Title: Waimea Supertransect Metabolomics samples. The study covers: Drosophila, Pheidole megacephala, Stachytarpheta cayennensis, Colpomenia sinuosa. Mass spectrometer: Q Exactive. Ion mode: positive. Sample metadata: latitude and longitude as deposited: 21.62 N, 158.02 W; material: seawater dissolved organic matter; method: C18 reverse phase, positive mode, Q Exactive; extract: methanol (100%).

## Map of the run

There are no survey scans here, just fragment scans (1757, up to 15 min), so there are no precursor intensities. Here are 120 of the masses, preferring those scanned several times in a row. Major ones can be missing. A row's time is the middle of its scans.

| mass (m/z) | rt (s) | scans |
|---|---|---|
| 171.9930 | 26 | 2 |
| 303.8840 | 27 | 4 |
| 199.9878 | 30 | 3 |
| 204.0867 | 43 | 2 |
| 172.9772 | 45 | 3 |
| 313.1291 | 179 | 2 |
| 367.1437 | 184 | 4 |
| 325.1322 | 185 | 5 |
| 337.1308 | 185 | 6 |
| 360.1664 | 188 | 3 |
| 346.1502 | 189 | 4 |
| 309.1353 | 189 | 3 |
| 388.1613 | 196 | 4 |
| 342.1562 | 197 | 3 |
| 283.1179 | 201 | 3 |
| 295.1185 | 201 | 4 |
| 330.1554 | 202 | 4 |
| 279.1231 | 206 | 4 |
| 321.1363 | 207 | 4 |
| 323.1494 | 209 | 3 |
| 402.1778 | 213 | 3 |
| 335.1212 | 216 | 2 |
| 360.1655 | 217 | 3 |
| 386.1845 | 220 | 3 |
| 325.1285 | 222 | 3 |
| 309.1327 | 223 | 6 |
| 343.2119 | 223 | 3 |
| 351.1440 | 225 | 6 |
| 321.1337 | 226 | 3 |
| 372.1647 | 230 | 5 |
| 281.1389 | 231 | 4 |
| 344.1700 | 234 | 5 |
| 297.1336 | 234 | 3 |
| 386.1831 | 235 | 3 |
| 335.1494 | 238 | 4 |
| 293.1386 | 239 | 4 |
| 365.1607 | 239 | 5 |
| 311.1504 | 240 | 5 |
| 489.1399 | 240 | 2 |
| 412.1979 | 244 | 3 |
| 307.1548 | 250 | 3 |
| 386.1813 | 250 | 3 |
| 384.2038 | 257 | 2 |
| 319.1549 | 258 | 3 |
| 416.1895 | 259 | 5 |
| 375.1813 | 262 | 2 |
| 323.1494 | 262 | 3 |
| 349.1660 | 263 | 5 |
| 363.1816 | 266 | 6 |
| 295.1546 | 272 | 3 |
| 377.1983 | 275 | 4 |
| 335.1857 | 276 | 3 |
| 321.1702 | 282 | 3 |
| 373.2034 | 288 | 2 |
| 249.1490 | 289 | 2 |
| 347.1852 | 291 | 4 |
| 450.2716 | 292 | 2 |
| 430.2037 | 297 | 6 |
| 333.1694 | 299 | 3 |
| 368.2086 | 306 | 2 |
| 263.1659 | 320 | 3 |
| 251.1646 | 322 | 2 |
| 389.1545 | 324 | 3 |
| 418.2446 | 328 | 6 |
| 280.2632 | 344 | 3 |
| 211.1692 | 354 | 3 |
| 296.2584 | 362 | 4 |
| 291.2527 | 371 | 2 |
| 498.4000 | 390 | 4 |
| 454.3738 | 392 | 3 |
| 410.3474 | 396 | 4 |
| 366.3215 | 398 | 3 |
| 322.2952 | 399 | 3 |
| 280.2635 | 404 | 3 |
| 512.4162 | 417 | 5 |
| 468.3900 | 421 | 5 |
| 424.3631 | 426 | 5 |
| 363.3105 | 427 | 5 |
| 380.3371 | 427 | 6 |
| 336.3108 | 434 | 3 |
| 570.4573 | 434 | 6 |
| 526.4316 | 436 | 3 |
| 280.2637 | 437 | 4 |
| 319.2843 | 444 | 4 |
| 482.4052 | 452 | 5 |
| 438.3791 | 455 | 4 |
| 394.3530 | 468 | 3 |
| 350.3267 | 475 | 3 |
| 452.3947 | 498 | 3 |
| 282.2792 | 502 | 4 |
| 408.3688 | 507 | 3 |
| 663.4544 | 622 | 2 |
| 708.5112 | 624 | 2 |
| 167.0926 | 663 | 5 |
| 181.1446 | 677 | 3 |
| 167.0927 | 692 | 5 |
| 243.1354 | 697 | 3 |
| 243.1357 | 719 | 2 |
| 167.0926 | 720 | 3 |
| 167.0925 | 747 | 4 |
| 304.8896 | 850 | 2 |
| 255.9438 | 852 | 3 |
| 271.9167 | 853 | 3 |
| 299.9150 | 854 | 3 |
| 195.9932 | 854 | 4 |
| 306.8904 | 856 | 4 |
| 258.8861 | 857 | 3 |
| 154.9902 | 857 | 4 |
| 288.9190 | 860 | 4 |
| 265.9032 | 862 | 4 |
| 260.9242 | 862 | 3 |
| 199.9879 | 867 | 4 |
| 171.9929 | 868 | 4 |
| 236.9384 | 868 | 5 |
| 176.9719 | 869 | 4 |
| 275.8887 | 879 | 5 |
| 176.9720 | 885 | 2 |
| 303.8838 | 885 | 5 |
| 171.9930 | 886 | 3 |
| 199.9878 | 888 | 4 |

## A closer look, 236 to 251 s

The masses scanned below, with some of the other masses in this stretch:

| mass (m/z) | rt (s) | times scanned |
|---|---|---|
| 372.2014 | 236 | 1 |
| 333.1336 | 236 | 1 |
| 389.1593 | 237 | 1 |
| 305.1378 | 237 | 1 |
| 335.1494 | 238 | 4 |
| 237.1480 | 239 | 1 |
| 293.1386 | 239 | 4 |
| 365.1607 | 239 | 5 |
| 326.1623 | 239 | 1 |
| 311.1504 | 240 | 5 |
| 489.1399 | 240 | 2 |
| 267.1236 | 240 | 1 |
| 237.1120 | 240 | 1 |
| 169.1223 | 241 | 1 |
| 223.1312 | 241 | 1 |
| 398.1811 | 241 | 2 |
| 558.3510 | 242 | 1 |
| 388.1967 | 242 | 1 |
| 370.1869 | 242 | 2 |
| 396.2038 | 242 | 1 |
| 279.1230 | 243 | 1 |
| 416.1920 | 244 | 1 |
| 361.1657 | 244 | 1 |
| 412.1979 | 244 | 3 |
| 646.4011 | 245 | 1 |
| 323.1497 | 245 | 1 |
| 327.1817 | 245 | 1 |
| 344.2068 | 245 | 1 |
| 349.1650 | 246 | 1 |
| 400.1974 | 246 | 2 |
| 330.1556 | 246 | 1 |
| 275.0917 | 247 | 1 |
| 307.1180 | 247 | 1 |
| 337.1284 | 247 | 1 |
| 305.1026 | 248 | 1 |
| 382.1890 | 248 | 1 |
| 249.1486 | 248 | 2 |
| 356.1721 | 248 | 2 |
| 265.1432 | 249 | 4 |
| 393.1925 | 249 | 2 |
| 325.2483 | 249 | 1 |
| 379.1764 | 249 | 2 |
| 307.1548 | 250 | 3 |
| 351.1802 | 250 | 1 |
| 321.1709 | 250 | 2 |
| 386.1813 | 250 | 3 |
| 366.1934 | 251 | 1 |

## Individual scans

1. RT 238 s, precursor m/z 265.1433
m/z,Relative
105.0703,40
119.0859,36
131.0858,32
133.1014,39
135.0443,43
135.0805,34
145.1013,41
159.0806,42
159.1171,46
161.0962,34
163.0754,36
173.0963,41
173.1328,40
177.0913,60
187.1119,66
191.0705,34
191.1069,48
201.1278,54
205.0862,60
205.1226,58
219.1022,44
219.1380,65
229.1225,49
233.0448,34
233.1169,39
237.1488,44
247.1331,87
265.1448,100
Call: The ion is C15H21O4+.
Peaks: 265.1448 C15H21O4+ (precursor); 247.1331 C15H19O3+; 237.1488 C14H21O3+; 229.1225 C15H17O2+; 219.1380 C14H19O2+; 219.1022 C13H15O3+; 205.1226 C13H17O2+; 205.0862 C12H13O3+; 201.1278 C14H17O+; 191.1069 C12H15O2+; 191.0705 C11H11O3+; 187.1119 C13H15O+; 177.0913 C11H13O2+; 173.1328 C13H17+; 173.0963 C12H13O+; 163.0754 C10H11O2+; 161.0962 C11H13O+; 159.1171 C12H15+; 159.0806 C11H11O+; 145.1013 C11H13+; 135.0805 C9H11O+; 135.0443 C8H7O2+; 133.1014 C10H13+; 131.0858 C10H11+; 119.0859 C9H11+; 105.0703 C8H9+

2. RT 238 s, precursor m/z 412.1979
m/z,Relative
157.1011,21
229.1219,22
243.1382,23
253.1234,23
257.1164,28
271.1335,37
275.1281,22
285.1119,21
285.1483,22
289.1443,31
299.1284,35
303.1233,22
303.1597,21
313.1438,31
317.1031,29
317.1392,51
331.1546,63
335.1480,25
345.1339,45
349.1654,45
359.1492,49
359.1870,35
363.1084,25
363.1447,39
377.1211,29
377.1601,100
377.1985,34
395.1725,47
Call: Ion C20H30NO8+, likely [M+NH4]+ of C20H26O8; structure open.
Peaks: 395.1725 C20H27O8+; 377.1601 C20H25O7+; 363.1447 C19H23O7+; 359.1492 C20H23O6+; 349.1654 C19H25O6+; 345.1339 C19H21O6+; 331.1546 C19H23O5+; 317.1392 C18H21O5+; 317.1031 C17H17O6+; 313.1438 C19H21O4+; 303.1597 C18H23O4+; 303.1233 C17H19O5+; 299.1284 C18H19O4+; 289.1443 C17H21O4+; 285.1483 C18H21O3+; 285.1119 C17H17O4+; 275.1281 C16H19O4+; 271.1335 C17H19O3+; 253.1234 C17H17O2+; 243.1382 C16H19O2+; 157.1011 C12H13+

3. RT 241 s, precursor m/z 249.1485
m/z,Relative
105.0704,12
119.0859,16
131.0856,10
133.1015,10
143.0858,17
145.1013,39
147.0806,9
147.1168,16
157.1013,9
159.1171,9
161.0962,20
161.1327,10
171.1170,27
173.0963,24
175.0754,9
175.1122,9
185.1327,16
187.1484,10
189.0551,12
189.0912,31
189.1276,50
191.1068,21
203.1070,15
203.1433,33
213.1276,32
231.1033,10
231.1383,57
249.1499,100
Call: The ion is C15H21O3+. Likely class: Prenol lipids.
Peaks: 249.1499 C15H21O3+ (precursor); 231.1383 C15H19O2+; 213.1276 C15H17O+; 203.1433 C14H19O+; 203.1070 C13H15O2+; 191.1068 C12H15O2+; 189.1276 C13H17O+; 189.0912 C12H13O2+; 187.1484 C14H19+; 185.1327 C14H17+; 175.1122 C12H15O+; 175.0754 C11H11O2+; 173.0963 C12H13O+; 171.1170 C13H15+; 161.1327 C12H17+; 161.0962 C11H13O+; 159.1171 C12H15+; 157.1013 C12H13+; 147.1168 C11H15+; 147.0806 C10H11O+; 145.1013 C11H13+; 143.0858 C11H11+; 133.1015 C10H13+; 131.0856 C10H11+; 119.0859 C9H11+; 105.0704 C8H9+

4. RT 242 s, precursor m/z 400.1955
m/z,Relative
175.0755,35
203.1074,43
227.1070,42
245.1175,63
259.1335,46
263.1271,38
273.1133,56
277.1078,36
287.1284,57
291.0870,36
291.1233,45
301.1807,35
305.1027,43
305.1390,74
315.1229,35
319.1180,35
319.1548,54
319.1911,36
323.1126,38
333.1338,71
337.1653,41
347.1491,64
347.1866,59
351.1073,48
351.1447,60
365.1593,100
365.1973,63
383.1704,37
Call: Ion C19H30NO8+, likely [M+NH4]+ of C19H26O8; structure open.
Peaks: 383.1704 C19H27O8+; 365.1593 C19H25O7+; 351.1447 C18H23O7+; 347.1491 C19H23O6+; 337.1653 C18H25O6+; 333.1338 C18H21O6+; 323.1126 C16H19O7+; 319.1548 C18H23O5+; 319.1180 C17H19O6+; 315.1229 C18H19O5+; 305.1390 C17H21O5+; 305.1027 C16H17O6+; 291.1233 C16H19O5+; 287.1284 C17H19O4+; 273.1133 C16H17O4+; 259.1335 C16H19O3+; 203.1074 C13H15O2+; 175.0755 C11H11O2+

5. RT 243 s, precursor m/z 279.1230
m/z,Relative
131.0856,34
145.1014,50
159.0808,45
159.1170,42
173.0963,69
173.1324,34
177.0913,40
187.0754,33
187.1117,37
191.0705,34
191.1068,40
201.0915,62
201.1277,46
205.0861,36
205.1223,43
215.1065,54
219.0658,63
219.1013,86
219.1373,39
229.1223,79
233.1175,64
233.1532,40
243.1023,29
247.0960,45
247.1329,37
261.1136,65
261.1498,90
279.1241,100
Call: The ion is C15H19O5+.
Peaks: 279.1241 C15H19O5+ (precursor); 261.1136 C15H17O4+; 243.1023 C15H15O3+; 233.1175 C14H17O3+; 219.0658 C12H11O4+; 215.1065 C14H15O2+; 205.1223 C13H17O2+; 205.0861 C12H13O3+; 201.1277 C14H17O+; 201.0915 C13H13O2+; 191.1068 C12H15O2+; 191.0705 C11H11O3+; 187.1117 C13H15O+; 187.0754 C12H11O2+; 177.0913 C11H13O2+; 173.1324 C13H17+; 173.0963 C12H13O+; 159.1170 C12H15+; 159.0808 C11H11O+; 145.1014 C11H13+; 131.0856 C10H11+

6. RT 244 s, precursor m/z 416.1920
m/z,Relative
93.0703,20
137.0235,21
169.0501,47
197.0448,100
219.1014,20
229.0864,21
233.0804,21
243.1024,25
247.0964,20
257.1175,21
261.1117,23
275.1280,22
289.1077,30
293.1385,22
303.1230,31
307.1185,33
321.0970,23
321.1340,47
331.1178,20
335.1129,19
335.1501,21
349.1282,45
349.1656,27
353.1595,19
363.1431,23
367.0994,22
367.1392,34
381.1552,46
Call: Ion C19H30NO9+, likely [M+NH4]+ of C19H26O9; structure open.
Peaks: 381.1552 C19H25O8+; 367.1392 C18H23O8+; 353.1595 C18H25O7+; 349.1282 C18H21O7+; 335.1501 C18H23O6+; 335.1129 C17H19O7+; 331.1178 C18H19O6+; 321.1340 C17H21O6+; 321.0970 C16H17O7+; 307.1185 C16H19O6+; 303.1230 C17H19O5+; 293.1385 C16H21O5+; 289.1077 C16H17O5+; 275.1280 C16H19O4+; 257.1175 C16H17O3+; 219.1014 C13H15O3+; 197.0448 C9H9O5+; 169.0501 C8H9O4+; 137.0235 C7H5O3+; 93.0703 C7H9+

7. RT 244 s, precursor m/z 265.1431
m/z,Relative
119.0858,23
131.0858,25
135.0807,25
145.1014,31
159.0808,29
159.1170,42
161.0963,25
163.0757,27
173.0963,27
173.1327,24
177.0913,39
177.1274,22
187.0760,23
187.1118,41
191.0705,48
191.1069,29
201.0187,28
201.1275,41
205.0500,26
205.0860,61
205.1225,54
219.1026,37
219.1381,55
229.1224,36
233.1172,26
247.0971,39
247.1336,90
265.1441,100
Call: The ion is C15H21O4+.
Peaks: 265.1441 C15H21O4+ (precursor); 247.1336 C15H19O3+; 233.1172 C14H17O3+; 229.1224 C15H17O2+; 219.1381 C14H19O2+; 219.1026 C13H15O3+; 205.1225 C13H17O2+; 205.0860 C12H13O3+; 201.1275 C14H17O+; 191.1069 C12H15O2+; 191.0705 C11H11O3+; 187.1118 C13H15O+; 187.0760 C12H11O2+; 177.1274 C12H17O+; 177.0913 C11H13O2+; 173.1327 C13H17+; 173.0963 C12H13O+; 163.0757 C10H11O2+; 161.0963 C11H13O+; 159.1170 C12H15+; 159.0808 C11H11O+; 145.1014 C11H13+; 135.0807 C9H11O+; 131.0858 C10H11+; 119.0858 C9H11+

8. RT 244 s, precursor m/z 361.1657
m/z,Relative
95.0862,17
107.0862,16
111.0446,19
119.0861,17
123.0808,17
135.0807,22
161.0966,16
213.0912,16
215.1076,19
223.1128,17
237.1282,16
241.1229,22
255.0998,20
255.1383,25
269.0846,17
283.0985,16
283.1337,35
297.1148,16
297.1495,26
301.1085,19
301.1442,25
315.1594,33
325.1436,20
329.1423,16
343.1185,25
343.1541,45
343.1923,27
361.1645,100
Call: The ion is C20H25O6+.
Peaks: 361.1645 C20H25O6+ (precursor); 343.1541 C20H23O5+; 325.1436 C20H21O4+; 315.1594 C19H23O4+; 301.1442 C18H21O4+; 301.1085 C17H17O5+; 297.1495 C19H21O3+; 297.1148 C18H17O4+; 283.1337 C18H19O3+; 283.0985 C17H15O4+; 255.1383 C17H19O2+; 241.1229 C16H17O2+; 237.1282 C17H17O+; 223.1128 C16H15O+; 215.1076 C14H15O2+; 213.0912 C14H13O2+; 161.0966 C11H13O+; 135.0807 C9H11O+; 123.0808 C8H11O+; 119.0861 C9H11+; 111.0446 C6H7O2+; 107.0862 C8H11+; 95.0862 C7H11+

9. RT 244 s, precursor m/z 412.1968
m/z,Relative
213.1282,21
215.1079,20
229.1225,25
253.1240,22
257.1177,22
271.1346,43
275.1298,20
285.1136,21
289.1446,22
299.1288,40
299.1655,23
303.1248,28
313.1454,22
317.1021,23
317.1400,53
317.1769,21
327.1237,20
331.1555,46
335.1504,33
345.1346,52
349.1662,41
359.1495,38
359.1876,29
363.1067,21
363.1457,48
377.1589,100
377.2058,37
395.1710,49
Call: Ion C20H30NO8+, likely [M+NH4]+ of C20H26O8; structure open.
Peaks: 395.1710 C20H27O8+; 363.1457 C19H23O7+; 359.1495 C20H23O6+; 349.1662 C19H25O6+; 345.1346 C19H21O6+; 335.1504 C18H23O6+; 331.1555 C19H23O5+; 327.1237 C19H19O5+; 317.1769 C19H25O4+; 317.1400 C18H21O5+; 317.1021 C17H17O6+; 313.1454 C19H21O4+; 303.1248 C17H19O5+; 299.1655 C19H23O3+; 299.1288 C18H19O4+; 289.1446 C17H21O4+; 285.1136 C17H17O4+; 275.1298 C16H19O4+; 271.1346 C17H19O3+; 253.1240 C17H17O2+; 229.1225 C15H17O2+; 215.1079 C14H15O2+; 213.1282 C15H17O+

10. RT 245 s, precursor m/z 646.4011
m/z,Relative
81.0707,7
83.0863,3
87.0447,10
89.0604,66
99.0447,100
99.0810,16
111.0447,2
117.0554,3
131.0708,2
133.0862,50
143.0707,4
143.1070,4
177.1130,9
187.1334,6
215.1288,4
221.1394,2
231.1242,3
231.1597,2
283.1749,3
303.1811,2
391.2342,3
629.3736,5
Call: Ion C29H60NO14+, likely [M+NH4]+ of C29H56O14; structure open. Likely class: Carboxylic acids and derivatives.
Ranked candidates for C29H56O14 [M+NH4]+: C#CCOCCOCCOCCOCCOCCOCCOCCOCCOCCOCCOCCOCCOCCO 21%; none of these 79%
Peaks: 629.3736 C29H57O14+; 215.1288 C11H19O4+; 187.1334 C10H19O3+; 177.1130 C8H17O4+; 143.1070 C8H15O2+; 143.0707 C7H11O3+; 133.0862 C6H13O3+; 99.0810 C6H11O+; 99.0447 C5H7O2+; 89.0604 C4H9O2+; 87.0447 C4H7O2+; 81.0707 C6H9+

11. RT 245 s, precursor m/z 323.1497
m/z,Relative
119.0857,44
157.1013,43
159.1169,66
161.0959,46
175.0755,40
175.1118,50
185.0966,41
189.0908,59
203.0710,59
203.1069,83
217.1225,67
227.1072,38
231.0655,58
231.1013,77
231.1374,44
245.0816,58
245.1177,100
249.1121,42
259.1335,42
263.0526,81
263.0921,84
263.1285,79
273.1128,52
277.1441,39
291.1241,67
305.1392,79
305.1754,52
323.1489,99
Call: The ion is C17H23O6+.
Peaks: 323.1489 C17H23O6+ (precursor); 305.1392 C17H21O5+; 291.1241 C16H19O5+; 277.1441 C16H21O4+; 273.1128 C16H17O4+; 263.1285 C15H19O4+; 263.0921 C14H15O5+; 259.1335 C16H19O3+; 249.1121 C14H17O4+; 245.1177 C15H17O3+; 245.0816 C14H13O4+; 231.1013 C14H15O3+; 227.1072 C15H15O2+; 217.1225 C14H17O2+; 203.1069 C13H15O2+; 203.0710 C12H11O3+; 189.0908 C12H13O2+; 185.0966 C13H13O+; 175.1118 C12H15O+; 175.0755 C11H11O2+; 161.0959 C11H13O+; 159.1169 C12H15+; 157.1013 C12H13+; 119.0857 C9H11+

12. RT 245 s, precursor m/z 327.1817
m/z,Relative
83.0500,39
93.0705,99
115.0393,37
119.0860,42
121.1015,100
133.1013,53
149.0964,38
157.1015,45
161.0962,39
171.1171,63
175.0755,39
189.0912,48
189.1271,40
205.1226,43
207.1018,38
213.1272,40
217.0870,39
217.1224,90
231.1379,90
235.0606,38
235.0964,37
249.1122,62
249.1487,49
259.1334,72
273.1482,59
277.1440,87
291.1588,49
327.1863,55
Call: Probably not a sample metabolite as such: calcium adduct ion, CaC14H32O4Na+.

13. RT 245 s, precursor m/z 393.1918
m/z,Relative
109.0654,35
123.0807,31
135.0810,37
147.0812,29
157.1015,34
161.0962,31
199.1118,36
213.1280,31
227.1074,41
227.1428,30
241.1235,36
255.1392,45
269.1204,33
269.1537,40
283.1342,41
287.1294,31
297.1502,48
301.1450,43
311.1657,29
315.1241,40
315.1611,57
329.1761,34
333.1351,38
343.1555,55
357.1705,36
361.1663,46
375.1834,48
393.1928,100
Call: Ion C21H29O7+, likely [M+H]+ of C21H28O7; structure open.
Peaks: 393.1928 C21H29O7+ (precursor); 375.1834 C21H27O6+; 361.1663 C20H25O6+; 357.1705 C21H25O5+; 343.1555 C20H23O5+; 333.1351 C18H21O6+; 329.1761 C20H25O4+; 315.1611 C19H23O4+; 315.1241 C18H19O5+; 311.1657 C20H23O3+; 301.1450 C18H21O4+; 297.1502 C19H21O3+; 287.1294 C17H19O4+; 283.1342 C18H19O3+; 269.1537 C18H21O2+; 255.1392 C17H19O2+; 241.1235 C16H17O2+; 227.1428 C16H19O+; 227.1074 C15H15O2+; 213.1280 C15H17O+; 199.1118 C14H15O+; 161.0962 C11H13O+; 157.1015 C12H13+; 147.0812 C10H11O+; 135.0810 C9H11O+; 123.0807 C8H11O+; 109.0654 C7H9O+

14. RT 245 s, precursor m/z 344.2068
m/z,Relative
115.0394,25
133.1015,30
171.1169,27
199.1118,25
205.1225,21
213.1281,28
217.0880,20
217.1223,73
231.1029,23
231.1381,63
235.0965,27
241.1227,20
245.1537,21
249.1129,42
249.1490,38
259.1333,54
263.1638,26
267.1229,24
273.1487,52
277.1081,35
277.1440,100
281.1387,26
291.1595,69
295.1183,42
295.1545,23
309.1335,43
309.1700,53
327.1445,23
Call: Ion C17H30NO6+, likely [M+NH4]+ of C17H26O6; structure open.
Peaks: 309.1700 C17H25O5+; 295.1545 C16H23O5+; 291.1595 C17H23O4+; 281.1387 C15H21O5+; 277.1440 C16H21O4+; 273.1487 C17H21O3+; 267.1229 C14H19O5+; 259.1333 C16H19O3+; 249.1490 C15H21O3+; 249.1129 C14H17O4+; 245.1537 C16H21O2+; 241.1227 C16H17O2+; 231.1381 C15H19O2+; 231.1029 C14H15O3+; 217.1223 C14H17O2+; 213.1281 C15H17O+; 199.1118 C14H15O+; 171.1169 C13H15+; 133.1015 C10H13+; 115.0394 C5H7O3+

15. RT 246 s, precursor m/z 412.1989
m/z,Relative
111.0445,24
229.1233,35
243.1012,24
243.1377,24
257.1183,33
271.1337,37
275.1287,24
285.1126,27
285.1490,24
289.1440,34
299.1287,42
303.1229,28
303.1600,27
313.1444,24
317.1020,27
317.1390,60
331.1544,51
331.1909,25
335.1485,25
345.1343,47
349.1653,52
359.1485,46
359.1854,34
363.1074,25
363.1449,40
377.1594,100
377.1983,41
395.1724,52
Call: Ion C20H30NO8+, likely [M+NH4]+ of C20H26O8; structure open.
Peaks: 395.1724 C20H27O8+; 377.1594 C20H25O7+; 363.1449 C19H23O7+; 359.1485 C20H23O6+; 349.1653 C19H25O6+; 345.1343 C19H21O6+; 335.1485 C18H23O6+; 331.1544 C19H23O5+; 317.1390 C18H21O5+; 317.1020 C17H17O6+; 313.1444 C19H21O4+; 303.1600 C18H23O4+; 303.1229 C17H19O5+; 299.1287 C18H19O4+; 289.1440 C17H21O4+; 285.1490 C18H21O3+; 285.1126 C17H17O4+; 275.1287 C16H19O4+; 271.1337 C17H19O3+; 243.1377 C16H19O2+; 229.1233 C15H17O2+; 111.0445 C6H7O2+

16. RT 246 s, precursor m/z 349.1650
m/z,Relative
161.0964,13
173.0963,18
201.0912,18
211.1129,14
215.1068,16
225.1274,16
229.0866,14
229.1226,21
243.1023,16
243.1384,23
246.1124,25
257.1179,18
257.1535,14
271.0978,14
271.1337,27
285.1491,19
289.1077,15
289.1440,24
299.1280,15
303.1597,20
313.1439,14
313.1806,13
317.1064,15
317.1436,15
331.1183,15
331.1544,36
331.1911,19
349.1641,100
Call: The ion is C19H25O6+.
Peaks: 349.1641 C19H25O6+ (precursor); 331.1544 C19H23O5+; 313.1439 C19H21O4+; 303.1597 C18H23O4+; 299.1280 C18H19O4+; 289.1440 C17H21O4+; 289.1077 C16H17O5+; 285.1491 C18H21O3+; 271.1337 C17H19O3+; 271.0978 C16H15O4+; 257.1535 C17H21O2+; 257.1179 C16H17O3+; 243.1384 C16H19O2+; 243.1023 C15H15O3+; 229.1226 C15H17O2+; 229.0866 C14H13O3+; 225.1274 C16H17O+; 215.1068 C14H15O2+; 211.1129 C15H15O+; 201.0912 C13H13O2+; 173.0963 C12H13O+; 161.0964 C11H13O+

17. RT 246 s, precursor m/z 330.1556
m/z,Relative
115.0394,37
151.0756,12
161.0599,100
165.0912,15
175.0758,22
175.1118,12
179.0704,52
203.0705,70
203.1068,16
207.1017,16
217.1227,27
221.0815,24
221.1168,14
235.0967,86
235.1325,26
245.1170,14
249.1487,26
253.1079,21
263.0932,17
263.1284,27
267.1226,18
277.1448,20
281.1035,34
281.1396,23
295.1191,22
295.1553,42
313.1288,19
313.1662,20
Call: Probably not a sample metabolite as such: calcium adduct ion, CaC10H27N4O4Na+.

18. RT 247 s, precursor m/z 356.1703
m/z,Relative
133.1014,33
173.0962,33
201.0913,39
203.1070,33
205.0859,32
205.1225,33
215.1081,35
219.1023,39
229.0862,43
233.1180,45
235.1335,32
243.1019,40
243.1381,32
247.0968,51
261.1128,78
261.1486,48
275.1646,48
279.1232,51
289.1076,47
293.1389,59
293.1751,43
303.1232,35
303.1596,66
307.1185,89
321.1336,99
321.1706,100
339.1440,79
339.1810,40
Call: Ion C17H26NO7+, likely [M+NH4]+ of C17H22O7; structure open.
Peaks: 339.1440 C17H23O7+; 321.1336 C17H21O6+; 307.1185 C16H19O6+; 303.1232 C17H19O5+; 293.1389 C16H21O5+; 289.1076 C16H17O5+; 279.1232 C15H19O5+; 261.1486 C16H21O3+; 261.1128 C15H17O4+; 247.0968 C14H15O4+; 243.1381 C16H19O2+; 243.1019 C15H15O3+; 235.1335 C14H19O3+; 233.1180 C14H17O3+; 229.0862 C14H13O3+; 219.1023 C13H15O3+; 215.1081 C14H15O2+; 205.1225 C13H17O2+; 205.0859 C12H13O3+; 203.1070 C13H15O2+; 173.0962 C12H13O+; 133.1014 C10H13+

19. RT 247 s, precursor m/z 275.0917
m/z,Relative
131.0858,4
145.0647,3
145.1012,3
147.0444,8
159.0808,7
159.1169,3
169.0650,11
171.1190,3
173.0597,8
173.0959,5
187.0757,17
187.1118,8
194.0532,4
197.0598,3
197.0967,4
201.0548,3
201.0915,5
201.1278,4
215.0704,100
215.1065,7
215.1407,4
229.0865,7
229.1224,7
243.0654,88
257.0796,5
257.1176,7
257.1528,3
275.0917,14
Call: The ion is C15H15O5+.
Peaks: 275.0917 C15H15O5+ (precursor); 243.0654 C14H11O4+; 229.0865 C14H13O3+; 215.0704 C13H11O3+; 201.0915 C13H13O2+; 187.1118 C13H15O+; 187.0757 C12H11O2+; 173.0959 C12H13O+; 173.0597 C11H9O2+; 169.0650 C12H9O+; 159.0808 C11H11O+; 147.0444 C9H7O2+; 131.0858 C10H11+

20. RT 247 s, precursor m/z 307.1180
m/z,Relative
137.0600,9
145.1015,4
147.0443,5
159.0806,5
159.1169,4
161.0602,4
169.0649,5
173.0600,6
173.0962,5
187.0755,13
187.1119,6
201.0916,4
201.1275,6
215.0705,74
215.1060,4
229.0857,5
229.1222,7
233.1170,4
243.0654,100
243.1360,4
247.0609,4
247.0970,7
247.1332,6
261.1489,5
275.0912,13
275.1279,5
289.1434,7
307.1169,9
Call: The ion is C16H19O6+.
Peaks: 307.1169 C16H19O6+ (precursor); 275.0912 C15H15O5+; 247.0970 C14H15O4+; 243.0654 C14H11O4+; 229.1222 C15H17O2+; 229.0857 C14H13O3+; 215.0705 C13H11O3+; 201.1275 C14H17O+; 201.0916 C13H13O2+; 187.1119 C13H15O+; 187.0755 C12H11O2+; 173.0962 C12H13O+; 173.0600 C11H9O2+; 169.0649 C12H9O+; 161.0602 C10H9O2+; 159.0806 C11H11O+; 147.0443 C9H7O2+; 137.0600 C8H9O2+

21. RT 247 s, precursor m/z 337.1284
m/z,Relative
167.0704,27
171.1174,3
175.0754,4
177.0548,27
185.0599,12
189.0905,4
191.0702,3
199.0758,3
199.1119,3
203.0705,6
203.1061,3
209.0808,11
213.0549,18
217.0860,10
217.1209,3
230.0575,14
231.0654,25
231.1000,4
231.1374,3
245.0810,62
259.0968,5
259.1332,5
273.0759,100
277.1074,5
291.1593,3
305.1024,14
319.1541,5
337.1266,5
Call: Ion C17H21O7+, likely [M+H]+ of C17H20O7; structure open.
Peaks: 337.1266 C17H21O7+ (precursor); 305.1024 C16H17O6+; 277.1074 C15H17O5+; 273.0759 C15H13O5+; 259.1332 C16H19O3+; 259.0968 C15H15O4+; 245.0810 C14H13O4+; 231.0654 C13H11O4+; 230.0575 C13H10O4+•; 217.0860 C13H13O3+; 209.0808 C11H13O4+; 203.0705 C12H11O3+; 185.0599 C12H9O2+; 177.0548 C10H9O3+; 167.0704 C9H11O3+

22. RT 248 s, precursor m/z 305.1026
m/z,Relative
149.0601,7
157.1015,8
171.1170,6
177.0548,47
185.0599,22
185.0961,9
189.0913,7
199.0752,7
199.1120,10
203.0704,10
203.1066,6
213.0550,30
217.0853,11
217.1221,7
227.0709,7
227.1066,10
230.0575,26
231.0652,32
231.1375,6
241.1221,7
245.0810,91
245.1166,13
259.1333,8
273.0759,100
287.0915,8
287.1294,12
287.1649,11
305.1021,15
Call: The ion is C16H17O6+.
Peaks: 305.1021 C16H17O6+ (precursor); 287.0915 C16H15O5+; 273.0759 C15H13O5+; 245.0810 C14H13O4+; 231.0652 C13H11O4+; 230.0575 C13H10O4+•; 227.1066 C15H15O2+; 227.0709 C14H11O3+; 217.1221 C14H17O2+; 213.0550 C13H9O3+; 203.1066 C13H15O2+; 203.0704 C12H11O3+; 199.1120 C14H15O+; 199.0752 C13H11O2+; 189.0913 C12H13O2+; 185.0961 C13H13O+; 185.0599 C12H9O2+; 177.0548 C10H9O3+; 171.1170 C13H15+; 157.1015 C12H13+; 149.0601 C9H9O2+

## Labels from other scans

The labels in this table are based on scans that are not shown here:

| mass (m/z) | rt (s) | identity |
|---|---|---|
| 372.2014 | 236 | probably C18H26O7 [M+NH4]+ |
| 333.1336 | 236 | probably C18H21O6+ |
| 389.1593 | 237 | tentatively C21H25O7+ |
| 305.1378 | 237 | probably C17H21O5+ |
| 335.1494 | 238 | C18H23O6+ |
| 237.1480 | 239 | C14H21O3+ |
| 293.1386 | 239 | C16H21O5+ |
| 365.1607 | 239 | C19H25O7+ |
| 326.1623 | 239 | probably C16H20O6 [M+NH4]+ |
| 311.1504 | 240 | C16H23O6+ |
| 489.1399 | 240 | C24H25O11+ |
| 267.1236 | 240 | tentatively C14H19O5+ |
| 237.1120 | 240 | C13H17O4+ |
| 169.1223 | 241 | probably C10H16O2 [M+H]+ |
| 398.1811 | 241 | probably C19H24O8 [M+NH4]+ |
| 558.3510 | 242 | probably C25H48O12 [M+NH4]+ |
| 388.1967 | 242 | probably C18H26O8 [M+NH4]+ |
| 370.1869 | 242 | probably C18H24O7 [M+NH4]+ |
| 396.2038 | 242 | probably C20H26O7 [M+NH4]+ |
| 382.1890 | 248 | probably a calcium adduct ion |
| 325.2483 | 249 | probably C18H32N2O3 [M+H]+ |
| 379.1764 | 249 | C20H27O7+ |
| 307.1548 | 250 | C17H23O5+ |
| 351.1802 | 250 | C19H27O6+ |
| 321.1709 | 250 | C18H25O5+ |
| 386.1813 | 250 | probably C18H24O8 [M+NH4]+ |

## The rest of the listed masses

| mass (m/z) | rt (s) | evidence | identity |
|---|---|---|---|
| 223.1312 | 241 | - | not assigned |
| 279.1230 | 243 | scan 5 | C15H19O5+ |
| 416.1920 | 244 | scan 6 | probably C19H26O9 [M+NH4]+ |
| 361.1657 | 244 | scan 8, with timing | probably [M+H-H2O]+ of the molecule that gives 396.2038 (C20H26O7) |
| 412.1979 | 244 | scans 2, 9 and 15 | probably C20H26O8 [M+NH4]+ |
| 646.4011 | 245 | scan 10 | probably C29H56O14 [M+NH4]+ |
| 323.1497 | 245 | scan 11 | C17H23O6+ |
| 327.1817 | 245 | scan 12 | probably a calcium adduct ion |
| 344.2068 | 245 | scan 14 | probably C17H26O6 [M+NH4]+ |
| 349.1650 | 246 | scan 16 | C19H25O6+ |
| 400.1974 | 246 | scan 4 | probably C19H26O8 [M+NH4]+ |
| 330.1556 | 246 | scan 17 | probably a calcium adduct ion |
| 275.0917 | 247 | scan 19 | C15H15O5+ |
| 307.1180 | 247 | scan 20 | C16H19O6+ |
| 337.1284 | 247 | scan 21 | probably C17H20O7 [M+H]+ |
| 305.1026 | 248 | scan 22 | C16H17O6+ |
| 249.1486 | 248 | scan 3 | C15H21O3+ |
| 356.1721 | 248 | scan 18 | probably C17H22O7 [M+NH4]+ |
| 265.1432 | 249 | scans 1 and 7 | C15H21O4+ |
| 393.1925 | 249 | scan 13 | probably C21H28O7 [M+H]+ |
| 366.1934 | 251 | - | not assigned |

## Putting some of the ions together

- At 242 s, 2 masses probably come from one molecule, C20H26O7: 396.2038 [M+NH4]+ and 361.1657 [M+H-H2O]+.